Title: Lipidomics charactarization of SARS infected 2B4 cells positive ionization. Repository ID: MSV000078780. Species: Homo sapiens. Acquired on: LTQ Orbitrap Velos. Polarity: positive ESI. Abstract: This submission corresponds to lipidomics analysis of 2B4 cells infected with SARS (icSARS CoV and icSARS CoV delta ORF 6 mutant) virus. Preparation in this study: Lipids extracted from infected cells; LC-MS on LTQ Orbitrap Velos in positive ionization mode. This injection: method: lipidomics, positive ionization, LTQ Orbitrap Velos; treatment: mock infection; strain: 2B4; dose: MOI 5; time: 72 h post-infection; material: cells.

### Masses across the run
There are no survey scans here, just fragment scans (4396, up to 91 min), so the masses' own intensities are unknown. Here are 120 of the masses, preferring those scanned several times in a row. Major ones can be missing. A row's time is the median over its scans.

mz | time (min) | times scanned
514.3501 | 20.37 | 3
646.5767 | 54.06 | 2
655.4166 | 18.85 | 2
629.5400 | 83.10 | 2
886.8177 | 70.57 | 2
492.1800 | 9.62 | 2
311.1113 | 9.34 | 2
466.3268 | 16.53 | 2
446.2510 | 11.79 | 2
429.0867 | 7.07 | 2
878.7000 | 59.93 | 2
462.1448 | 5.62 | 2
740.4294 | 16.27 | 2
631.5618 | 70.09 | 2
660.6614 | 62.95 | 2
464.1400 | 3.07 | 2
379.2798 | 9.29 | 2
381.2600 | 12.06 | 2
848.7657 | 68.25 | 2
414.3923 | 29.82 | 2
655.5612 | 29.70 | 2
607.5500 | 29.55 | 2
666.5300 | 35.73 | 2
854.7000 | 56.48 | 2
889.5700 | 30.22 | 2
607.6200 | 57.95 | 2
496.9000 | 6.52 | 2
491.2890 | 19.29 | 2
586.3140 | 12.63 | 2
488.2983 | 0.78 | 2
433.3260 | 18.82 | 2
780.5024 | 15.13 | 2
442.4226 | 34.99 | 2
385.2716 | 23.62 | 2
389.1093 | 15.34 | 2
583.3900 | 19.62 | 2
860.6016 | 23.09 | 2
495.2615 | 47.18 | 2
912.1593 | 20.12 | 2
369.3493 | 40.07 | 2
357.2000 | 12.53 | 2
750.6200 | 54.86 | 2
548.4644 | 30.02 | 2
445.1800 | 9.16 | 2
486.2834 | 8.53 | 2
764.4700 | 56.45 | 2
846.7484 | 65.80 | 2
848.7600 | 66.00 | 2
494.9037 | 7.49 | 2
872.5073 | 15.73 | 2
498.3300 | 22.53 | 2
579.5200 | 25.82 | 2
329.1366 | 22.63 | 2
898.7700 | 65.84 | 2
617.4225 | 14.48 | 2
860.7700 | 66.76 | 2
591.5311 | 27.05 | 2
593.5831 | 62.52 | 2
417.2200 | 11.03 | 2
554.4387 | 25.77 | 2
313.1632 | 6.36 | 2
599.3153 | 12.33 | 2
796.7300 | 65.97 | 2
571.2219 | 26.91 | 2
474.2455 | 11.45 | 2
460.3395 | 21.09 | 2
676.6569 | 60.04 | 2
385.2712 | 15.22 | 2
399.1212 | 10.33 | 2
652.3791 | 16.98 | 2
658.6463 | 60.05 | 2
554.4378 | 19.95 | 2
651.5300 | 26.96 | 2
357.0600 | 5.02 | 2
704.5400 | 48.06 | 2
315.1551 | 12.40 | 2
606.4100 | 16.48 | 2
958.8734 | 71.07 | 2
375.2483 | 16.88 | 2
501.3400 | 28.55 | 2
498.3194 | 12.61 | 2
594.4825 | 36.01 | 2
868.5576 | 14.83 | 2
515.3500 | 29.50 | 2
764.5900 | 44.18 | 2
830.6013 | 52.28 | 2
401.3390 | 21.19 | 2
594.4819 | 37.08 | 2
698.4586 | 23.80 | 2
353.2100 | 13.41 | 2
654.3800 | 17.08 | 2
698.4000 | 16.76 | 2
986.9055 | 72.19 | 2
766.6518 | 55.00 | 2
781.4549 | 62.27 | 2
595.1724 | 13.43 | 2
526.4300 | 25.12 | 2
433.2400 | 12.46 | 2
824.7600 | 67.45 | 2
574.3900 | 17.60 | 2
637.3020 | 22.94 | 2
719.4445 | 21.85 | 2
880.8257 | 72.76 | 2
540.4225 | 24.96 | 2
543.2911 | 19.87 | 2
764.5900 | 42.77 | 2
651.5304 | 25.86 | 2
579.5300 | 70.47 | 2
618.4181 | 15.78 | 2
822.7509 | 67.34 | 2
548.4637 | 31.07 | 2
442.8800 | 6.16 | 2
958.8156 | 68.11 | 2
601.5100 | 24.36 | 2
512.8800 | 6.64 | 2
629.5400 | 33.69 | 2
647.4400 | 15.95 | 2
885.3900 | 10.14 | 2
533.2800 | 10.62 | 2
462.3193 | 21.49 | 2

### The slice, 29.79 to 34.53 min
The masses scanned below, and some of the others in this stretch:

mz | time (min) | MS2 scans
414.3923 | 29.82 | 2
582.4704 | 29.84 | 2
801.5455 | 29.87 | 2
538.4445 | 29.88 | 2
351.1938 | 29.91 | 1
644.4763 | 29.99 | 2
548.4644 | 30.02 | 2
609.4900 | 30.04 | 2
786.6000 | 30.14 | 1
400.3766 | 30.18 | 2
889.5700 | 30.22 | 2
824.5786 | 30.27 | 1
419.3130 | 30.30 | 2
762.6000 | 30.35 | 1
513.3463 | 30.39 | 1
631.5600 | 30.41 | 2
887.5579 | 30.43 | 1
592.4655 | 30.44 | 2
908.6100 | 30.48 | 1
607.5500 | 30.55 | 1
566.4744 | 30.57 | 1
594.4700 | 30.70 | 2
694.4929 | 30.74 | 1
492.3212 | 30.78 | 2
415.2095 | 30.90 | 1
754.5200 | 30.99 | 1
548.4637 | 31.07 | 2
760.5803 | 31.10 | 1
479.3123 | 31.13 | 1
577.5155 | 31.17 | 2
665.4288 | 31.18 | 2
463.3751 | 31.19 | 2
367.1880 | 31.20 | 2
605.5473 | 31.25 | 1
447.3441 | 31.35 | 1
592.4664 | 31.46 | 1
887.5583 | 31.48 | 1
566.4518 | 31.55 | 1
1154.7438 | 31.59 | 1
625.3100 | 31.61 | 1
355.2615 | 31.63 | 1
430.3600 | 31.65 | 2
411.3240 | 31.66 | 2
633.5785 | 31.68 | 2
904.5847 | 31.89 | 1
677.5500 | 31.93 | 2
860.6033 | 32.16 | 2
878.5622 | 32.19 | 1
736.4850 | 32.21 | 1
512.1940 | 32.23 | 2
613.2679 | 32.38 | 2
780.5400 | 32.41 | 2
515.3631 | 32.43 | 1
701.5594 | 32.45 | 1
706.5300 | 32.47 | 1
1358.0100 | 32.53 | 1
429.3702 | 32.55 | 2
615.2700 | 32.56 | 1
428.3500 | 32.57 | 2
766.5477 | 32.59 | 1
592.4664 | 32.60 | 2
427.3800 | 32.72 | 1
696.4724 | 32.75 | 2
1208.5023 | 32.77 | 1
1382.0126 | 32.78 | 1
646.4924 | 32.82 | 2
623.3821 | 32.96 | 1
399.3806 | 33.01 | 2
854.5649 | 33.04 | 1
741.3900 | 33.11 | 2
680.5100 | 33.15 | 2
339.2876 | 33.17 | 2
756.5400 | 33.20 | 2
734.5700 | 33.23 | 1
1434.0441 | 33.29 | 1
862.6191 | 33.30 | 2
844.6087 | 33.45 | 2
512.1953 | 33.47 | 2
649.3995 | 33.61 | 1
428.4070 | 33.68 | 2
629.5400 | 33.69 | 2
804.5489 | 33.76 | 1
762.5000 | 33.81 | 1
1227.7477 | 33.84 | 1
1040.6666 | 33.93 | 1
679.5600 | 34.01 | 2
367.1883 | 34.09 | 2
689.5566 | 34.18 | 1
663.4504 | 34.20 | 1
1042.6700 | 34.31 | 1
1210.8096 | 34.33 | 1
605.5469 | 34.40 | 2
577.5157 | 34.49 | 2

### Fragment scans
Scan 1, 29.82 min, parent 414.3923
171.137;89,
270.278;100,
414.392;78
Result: The ion is C25H52NO3+. Likely class: Fatty Acyls.
Peak assignments:
- 414.392: C25H52NO3+ precursor
- 270.278: C17H36NO+
- 171.137: C10H19O2+

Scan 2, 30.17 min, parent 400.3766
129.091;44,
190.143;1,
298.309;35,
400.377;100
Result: Best ion formula, uncertain: C24H50NO3+.
Peak assignments:
- 400.377: C24H50NO3+ precursor
- 298.309: C19H40NO+
- 129.091: C7H13O2+

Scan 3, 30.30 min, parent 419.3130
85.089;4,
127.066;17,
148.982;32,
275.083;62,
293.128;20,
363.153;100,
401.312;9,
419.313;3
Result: The ion is C26H43O4+. This scan alone may not settle the call. Much of the strong signal is not assigned to this ion.

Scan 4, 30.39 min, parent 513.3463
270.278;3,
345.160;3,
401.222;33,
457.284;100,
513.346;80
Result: Best ion formula, uncertain: C32H50O3P+.
Peak assignments:
- 513.346: C32H50O3P+ precursor
- 457.284: C28H42O3P+ loss of C4H8
- 401.222: C24H34O3P+
Possible structures for C32H49O3P [M+H]+ (probability):
- 0.12 CC(C)COp1oc2c(C(C)(C)C)cc(C(C)(C)C)cc2c2cc(C(C)(C)C)cc(C(C)(C)C)c2o1
- 0.08 CCCCOp1oc2c(C(C)(C)C)cc(C(C)(C)C)cc2c2cc(C(C)(C)C)cc(C(C)(C)C)c2o1 (in silico)
- 0.04 CC(C)COp1oc2c(CC(C)C)cc(CC(C)C)cc2c2cc(CC(C)C)cc(CC(C)C)c2o1
- 0.76 something else

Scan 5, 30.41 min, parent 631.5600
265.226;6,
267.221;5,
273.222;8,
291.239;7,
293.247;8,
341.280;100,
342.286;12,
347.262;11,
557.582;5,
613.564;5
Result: The ion is C41H75O4+. This scan alone may not settle the call. Much of the strong signal is not assigned to this ion.

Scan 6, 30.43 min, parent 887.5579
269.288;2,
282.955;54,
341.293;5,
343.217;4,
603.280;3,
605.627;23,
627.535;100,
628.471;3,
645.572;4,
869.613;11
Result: Best ion formula, uncertain: C47H84O13P+.

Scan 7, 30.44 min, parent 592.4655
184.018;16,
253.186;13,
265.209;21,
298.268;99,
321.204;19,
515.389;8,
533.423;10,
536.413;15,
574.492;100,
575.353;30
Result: The ion is C32H67NO6P+. This scan alone may not settle the call.

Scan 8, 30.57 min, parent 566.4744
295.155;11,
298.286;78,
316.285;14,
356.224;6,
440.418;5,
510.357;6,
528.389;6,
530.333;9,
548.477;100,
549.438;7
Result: Best ion formula, uncertain: C34H64NO5+. This scan alone may not settle the call.

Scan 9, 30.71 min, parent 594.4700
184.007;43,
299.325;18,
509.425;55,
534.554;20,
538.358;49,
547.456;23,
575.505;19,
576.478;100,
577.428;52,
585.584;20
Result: Best ion formula, uncertain: C35H64NO6+. This scan alone may not settle the call.

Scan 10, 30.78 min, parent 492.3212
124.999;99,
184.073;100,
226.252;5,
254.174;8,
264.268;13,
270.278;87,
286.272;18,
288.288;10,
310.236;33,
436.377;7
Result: Formula candidates: C28H47NO4P+, score 0.37.

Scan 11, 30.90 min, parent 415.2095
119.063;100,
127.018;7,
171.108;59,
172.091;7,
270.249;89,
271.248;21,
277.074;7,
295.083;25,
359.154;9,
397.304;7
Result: Best ion formula, uncertain: C24H31O6+. This scan alone may not settle the call. Much of the strong signal is not assigned to this ion.

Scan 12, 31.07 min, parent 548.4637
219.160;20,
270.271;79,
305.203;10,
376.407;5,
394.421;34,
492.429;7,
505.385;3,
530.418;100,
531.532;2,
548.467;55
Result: Best ion formula, uncertain: C34H62NO4+. This scan alone may not settle the call. Much of the strong signal is not assigned to this ion.

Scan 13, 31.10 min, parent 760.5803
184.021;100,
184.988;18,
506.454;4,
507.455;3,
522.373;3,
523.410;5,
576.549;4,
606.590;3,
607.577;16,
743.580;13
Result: Best ion formula, uncertain: C42H83NO8P+.

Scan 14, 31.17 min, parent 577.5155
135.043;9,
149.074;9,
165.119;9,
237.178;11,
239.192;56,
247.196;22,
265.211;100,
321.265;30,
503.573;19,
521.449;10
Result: The ion is C37H69O4+. This scan alone may not settle the call. Much of the strong signal is not assigned to this ion.

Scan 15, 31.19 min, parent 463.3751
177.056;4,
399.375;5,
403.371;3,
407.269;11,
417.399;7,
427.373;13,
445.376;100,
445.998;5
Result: The ion is C29H51O4+. This scan alone may not settle the call. Much of the strong signal is not assigned to this ion.

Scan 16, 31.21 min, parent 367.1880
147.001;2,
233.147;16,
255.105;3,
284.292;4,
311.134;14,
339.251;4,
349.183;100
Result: The ion is C23H27O4+. This scan alone may not settle the call.

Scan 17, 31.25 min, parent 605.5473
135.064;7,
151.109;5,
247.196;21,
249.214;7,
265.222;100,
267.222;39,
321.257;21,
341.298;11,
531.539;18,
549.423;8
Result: Best ion formula, uncertain: C39H73O4+.

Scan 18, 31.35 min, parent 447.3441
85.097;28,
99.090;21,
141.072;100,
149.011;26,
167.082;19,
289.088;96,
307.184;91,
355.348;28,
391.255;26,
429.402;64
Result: Best ion formula, uncertain: C28H47O4+. This scan alone may not settle the call. Much of the strong signal is not assigned to this ion.

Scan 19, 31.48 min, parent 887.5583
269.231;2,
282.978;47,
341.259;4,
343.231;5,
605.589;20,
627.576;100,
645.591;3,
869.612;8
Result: Best ion formula, uncertain: C47H84O13P+. This scan alone may not settle the call.

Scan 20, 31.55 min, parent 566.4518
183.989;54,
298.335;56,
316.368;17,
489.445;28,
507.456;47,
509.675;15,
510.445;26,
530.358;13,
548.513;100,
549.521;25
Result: The ion is C30H65NO6P+. This scan alone may not settle the call.

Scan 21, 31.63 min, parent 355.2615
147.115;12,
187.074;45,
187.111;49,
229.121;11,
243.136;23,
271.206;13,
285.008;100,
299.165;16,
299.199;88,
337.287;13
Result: Best ion formula, uncertain: C24H35O2+. This scan alone may not settle the call.
Peak assignments:
- 299.199: C20H27O2+ loss of C4H8
- 243.136: C16H19O2+
- 229.121: C15H17O2+
- 187.111: C13H15O+
- 187.074: C12H11O2+

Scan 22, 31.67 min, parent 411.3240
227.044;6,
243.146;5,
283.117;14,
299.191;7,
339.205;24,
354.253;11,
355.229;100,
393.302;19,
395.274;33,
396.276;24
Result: Best ion formula, uncertain: C28H43O2+. This scan alone may not settle the call. Much of the strong signal is not assigned to this ion.

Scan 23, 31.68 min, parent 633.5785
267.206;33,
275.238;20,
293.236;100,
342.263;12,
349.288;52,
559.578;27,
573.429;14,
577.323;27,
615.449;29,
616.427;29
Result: Best ion formula, uncertain: C41H77O4+. This scan alone may not settle the call.

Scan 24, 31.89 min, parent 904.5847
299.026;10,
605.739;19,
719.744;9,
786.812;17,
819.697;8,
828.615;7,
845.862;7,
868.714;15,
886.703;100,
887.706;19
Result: Best ion formula, uncertain: C47H87NO13P+. This scan alone may not settle the call. Much of the strong signal is not assigned to this ion.

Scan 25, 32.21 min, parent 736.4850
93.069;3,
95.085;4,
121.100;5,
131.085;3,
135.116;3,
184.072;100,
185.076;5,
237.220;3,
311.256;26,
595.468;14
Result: The ion is C41H71NO8P+.
Peak assignments:
- 595.468: C39H63O4+
- 311.256: C19H35O3+
- 184.072: C5H15NO4P+
- 121.100: C9H13+
- 95.085: C7H11+

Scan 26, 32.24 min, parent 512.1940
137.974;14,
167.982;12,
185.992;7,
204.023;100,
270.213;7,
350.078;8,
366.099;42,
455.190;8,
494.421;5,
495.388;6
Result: The ion is C20H34NO14+. This scan alone may not settle the call. Much of the strong signal is not assigned to this ion.

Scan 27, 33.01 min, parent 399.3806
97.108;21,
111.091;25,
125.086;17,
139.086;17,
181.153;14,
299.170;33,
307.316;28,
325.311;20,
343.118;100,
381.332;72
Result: Fragments with one fitting formula: 139.086 C7H11N2O+, 111.091 C6H11N2+.

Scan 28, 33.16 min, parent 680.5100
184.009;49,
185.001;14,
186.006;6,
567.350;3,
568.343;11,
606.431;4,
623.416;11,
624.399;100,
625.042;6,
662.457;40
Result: Best ion formula, uncertain: C36H73NO8P+. What was isolated is the M+2 isotope of that ion.

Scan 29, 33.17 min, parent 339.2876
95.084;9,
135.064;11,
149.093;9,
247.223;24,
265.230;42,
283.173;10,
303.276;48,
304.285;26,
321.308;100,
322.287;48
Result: The ion is C21H39O3+. This scan alone may not settle the call. Much of the strong signal is not assigned to this ion.

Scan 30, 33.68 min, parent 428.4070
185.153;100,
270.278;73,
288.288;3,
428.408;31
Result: Best ion formula, uncertain: C26H54NO3+.
Peak assignments:
- 428.408: C26H54NO3+ precursor
- 270.278: C17H36NO+
- 185.153: C11H21O2+

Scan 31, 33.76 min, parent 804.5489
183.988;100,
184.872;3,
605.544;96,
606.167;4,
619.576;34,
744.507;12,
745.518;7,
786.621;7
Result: Best ion formula, uncertain: C46H79NO8P+. This scan alone may not settle the call.

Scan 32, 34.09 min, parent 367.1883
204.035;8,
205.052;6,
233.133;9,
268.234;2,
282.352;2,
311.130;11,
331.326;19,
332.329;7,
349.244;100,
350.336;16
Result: The ion is C23H27O4+. This scan alone may not settle the call. Much of the strong signal is not assigned to this ion.

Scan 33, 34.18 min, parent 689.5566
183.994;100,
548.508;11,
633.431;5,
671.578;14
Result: Best ion formula, uncertain: C38H78N2O6P+. This scan alone may not settle the call.

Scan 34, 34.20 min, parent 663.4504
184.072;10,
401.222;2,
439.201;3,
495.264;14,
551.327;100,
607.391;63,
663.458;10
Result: [M+H]+ of C42H63O4P; probably Tris(2,4-di-tert-butylphenyl)phosphate, CC(C)(C)c1ccc(OP(=O)(Oc2ccc(C(C)(C)C)cc2C(C)(C)C)Oc2ccc(C(C)(C)C)cc2C(C)(C)C)c(C(C)(C)C)c1 or a near isomer. Likely class: Organic phosphoric acids and derivatives.
Peak assignments:
- 663.458: C42H64O4P+ precursor
- 607.391: C38H56O4P+ loss of C4H8
- 551.327: C34H48O4P+
- 495.264: C30H40O4P+
Possible structures for C42H63O4P [M+H]+ (probability):
- 0.38 Tris(2,4-di-tert-butylphenyl)phosphate, CC(C)(C)c1ccc(OP(=O)(Oc2ccc(C(C)(C)C)cc2C(C)(C)C)Oc2ccc(C(C)(C)C)cc2C(C)(C)C)c(C(C)(C)C)c1
- 0.62 something else

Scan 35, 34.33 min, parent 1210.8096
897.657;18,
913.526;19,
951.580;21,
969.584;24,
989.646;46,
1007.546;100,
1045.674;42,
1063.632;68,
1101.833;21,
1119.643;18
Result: Best ion formula, uncertain: C61H109N11NaO12+. Likely class: Peptidomimetics.
Peak assignments:
- 1101.833: C59H109N10O9+
- 913.526: C47H73N6O12+
Possible structures for C61H109N11O12 [M+Na]+ (probability):
- 0.08 Cyclosporin B, CC=CCC(C)C(O)C1C(=O)NC(C)C(=O)N(C)CC(=O)N(C)C(CC(C)C)C(=O)NC(C(C)C)C(=O)N(C)C(CC(C)C)C(=O)NC(C)C(=O)NC(C)C(=O)N(C)C(CC(C)C)C(=O)N(C)C(CC(C)C)C(=O)N(C)C(C(C)C)C(=O)N1C
- 0.07 Cyclosporin E, CC=CCC(C)C(O)C1C(=O)NC(CC)C(=O)N(C)CC(=O)N(C)C(CC(C)C)C(=O)NC(C(C)C)C(=O)N(C)C(CC(C)C)C(=O)NC(C)C(=O)NC(C)C(=O)N(C)C(CC(C)C)C(=O)N(C)C(CC(C)C)C(=O)NC(C(C)C)C(=O)N1C
- 0.05 cyclosporin A metabolite M21, CC=CCC(C)C(O)C1C(=O)NC(CC)C(=O)N(C)CC(=O)NC(CC(C)C)C(=O)NC(C(C)C)C(=O)N(C)C(CC(C)C)C(=O)NC(C)C(=O)NC(C)C(=O)N(C)C(CC(C)C)C(=O)N(C)C(CC(C)C)C(=O)N(C)C(C(C)C)C(=O)N1C
- 0.80 something else

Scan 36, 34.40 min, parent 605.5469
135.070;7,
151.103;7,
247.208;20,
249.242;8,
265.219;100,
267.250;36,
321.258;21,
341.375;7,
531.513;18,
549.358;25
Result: Best ion formula, uncertain: C39H73O4+.

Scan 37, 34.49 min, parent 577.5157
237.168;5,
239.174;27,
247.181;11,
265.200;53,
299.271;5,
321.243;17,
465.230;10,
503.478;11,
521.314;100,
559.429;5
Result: Best ion formula, uncertain: C37H69O4+. This scan alone may not settle the call. Much of the strong signal is not assigned to this ion.

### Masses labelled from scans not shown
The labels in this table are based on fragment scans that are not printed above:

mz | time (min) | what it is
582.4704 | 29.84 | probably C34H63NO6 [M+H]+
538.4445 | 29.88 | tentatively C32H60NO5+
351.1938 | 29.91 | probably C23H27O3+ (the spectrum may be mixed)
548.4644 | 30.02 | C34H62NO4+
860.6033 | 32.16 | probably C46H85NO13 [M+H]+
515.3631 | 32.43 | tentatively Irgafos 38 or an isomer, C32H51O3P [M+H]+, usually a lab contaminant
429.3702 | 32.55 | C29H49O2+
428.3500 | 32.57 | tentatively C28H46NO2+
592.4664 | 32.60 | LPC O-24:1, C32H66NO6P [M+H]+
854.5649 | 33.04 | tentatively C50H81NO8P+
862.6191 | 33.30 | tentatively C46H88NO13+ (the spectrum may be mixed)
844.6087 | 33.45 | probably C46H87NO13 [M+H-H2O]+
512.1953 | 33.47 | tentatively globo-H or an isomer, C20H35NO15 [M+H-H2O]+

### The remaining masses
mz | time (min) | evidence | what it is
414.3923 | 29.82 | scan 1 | C25H52NO3+
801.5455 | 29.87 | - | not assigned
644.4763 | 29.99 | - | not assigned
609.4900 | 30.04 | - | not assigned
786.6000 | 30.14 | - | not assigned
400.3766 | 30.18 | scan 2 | tentatively C24H50NO3+
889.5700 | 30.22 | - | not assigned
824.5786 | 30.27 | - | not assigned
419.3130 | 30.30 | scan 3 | probably C26H43O4+ (the spectrum may be mixed)
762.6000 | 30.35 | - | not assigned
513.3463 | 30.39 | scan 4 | tentatively C32H50O3P+
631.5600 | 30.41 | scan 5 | probably C41H75O4+ (the spectrum may be mixed)
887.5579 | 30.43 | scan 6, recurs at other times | tentatively C47H84O13P+ (perhaps background, or a peak's tail)
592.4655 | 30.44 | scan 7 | probably C32H67NO6P+
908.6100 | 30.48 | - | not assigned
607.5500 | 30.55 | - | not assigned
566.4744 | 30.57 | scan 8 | tentatively C34H64NO5+
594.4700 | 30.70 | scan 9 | tentatively C35H64NO6+
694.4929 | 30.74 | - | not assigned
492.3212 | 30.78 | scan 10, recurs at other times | not assigned (perhaps background, or a peak's tail)
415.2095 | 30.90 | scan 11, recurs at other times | tentatively C24H31O6+ (the spectrum may be mixed) (perhaps background, or a peak's tail)
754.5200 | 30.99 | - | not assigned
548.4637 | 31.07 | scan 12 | tentatively C34H62NO4+ (the spectrum may be mixed)
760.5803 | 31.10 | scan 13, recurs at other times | tentatively C42H83NO8P+ (perhaps background, or a peak's tail)
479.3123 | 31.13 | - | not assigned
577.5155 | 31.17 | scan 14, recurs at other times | probably C37H69O4+ (the spectrum may be mixed) (perhaps background, or a peak's tail)
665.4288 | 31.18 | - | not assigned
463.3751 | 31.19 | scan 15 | probably C29H51O4+ (the spectrum may be mixed)
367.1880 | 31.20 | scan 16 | probably C23H27O4+
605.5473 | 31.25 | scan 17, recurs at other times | tentatively C39H73O4+ (perhaps background, or a peak's tail)
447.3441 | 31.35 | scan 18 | tentatively C28H47O4+ (the spectrum may be mixed)
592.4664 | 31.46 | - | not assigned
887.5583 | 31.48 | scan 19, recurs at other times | tentatively C47H84O13P+ (perhaps background, or a peak's tail)
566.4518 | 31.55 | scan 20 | probably C30H65NO6P+
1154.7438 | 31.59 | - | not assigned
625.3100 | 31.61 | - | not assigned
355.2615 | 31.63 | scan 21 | tentatively C24H35O2+
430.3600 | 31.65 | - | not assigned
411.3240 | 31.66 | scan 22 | tentatively C28H43O2+ (the spectrum may be mixed)
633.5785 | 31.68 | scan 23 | tentatively C41H77O4+
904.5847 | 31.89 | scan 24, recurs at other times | tentatively C47H87NO13P+ (the spectrum may be mixed) (perhaps background, or a peak's tail)
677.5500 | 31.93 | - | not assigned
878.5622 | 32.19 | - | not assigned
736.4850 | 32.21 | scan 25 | C41H71NO8P+
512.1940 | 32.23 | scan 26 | probably C20H34NO14+ (the spectrum may be mixed)
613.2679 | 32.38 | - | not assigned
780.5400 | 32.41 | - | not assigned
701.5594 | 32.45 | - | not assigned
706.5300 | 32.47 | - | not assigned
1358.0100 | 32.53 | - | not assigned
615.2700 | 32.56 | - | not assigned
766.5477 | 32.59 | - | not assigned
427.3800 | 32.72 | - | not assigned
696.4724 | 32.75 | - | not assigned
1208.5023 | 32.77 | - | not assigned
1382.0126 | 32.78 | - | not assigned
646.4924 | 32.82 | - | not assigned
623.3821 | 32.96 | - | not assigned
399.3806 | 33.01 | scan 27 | not assigned
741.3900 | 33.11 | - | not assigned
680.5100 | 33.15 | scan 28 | perhaps an isotope peak of C36H73NO8P+
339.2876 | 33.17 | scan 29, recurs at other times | probably C21H39O3+ (the spectrum may be mixed) (perhaps background, or a peak's tail)
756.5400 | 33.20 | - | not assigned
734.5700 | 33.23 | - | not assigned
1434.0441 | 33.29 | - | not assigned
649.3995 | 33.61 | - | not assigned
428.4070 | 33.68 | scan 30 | tentatively C26H54NO3+
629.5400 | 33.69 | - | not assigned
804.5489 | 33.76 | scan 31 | tentatively C46H79NO8P+
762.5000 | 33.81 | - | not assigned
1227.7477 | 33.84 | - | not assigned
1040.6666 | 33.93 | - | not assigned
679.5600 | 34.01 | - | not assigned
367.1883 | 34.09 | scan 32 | probably C23H27O4+ (the spectrum may be mixed)
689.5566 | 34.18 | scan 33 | tentatively C38H78N2O6P+
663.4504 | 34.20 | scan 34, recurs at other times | likely Tris(2,4-di-tert-butylphenyl)phosphate or an isomer, C42H63O4P [M+H]+, usually a lab contaminant (perhaps background, or a peak's tail)
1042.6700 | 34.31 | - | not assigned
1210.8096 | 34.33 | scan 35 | tentatively C61H109N11NaO12+
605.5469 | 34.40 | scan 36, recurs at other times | tentatively C39H73O4+ (perhaps background, or a peak's tail)
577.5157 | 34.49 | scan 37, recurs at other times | tentatively C37H69O4+ (the spectrum may be mixed) (perhaps background, or a peak's tail)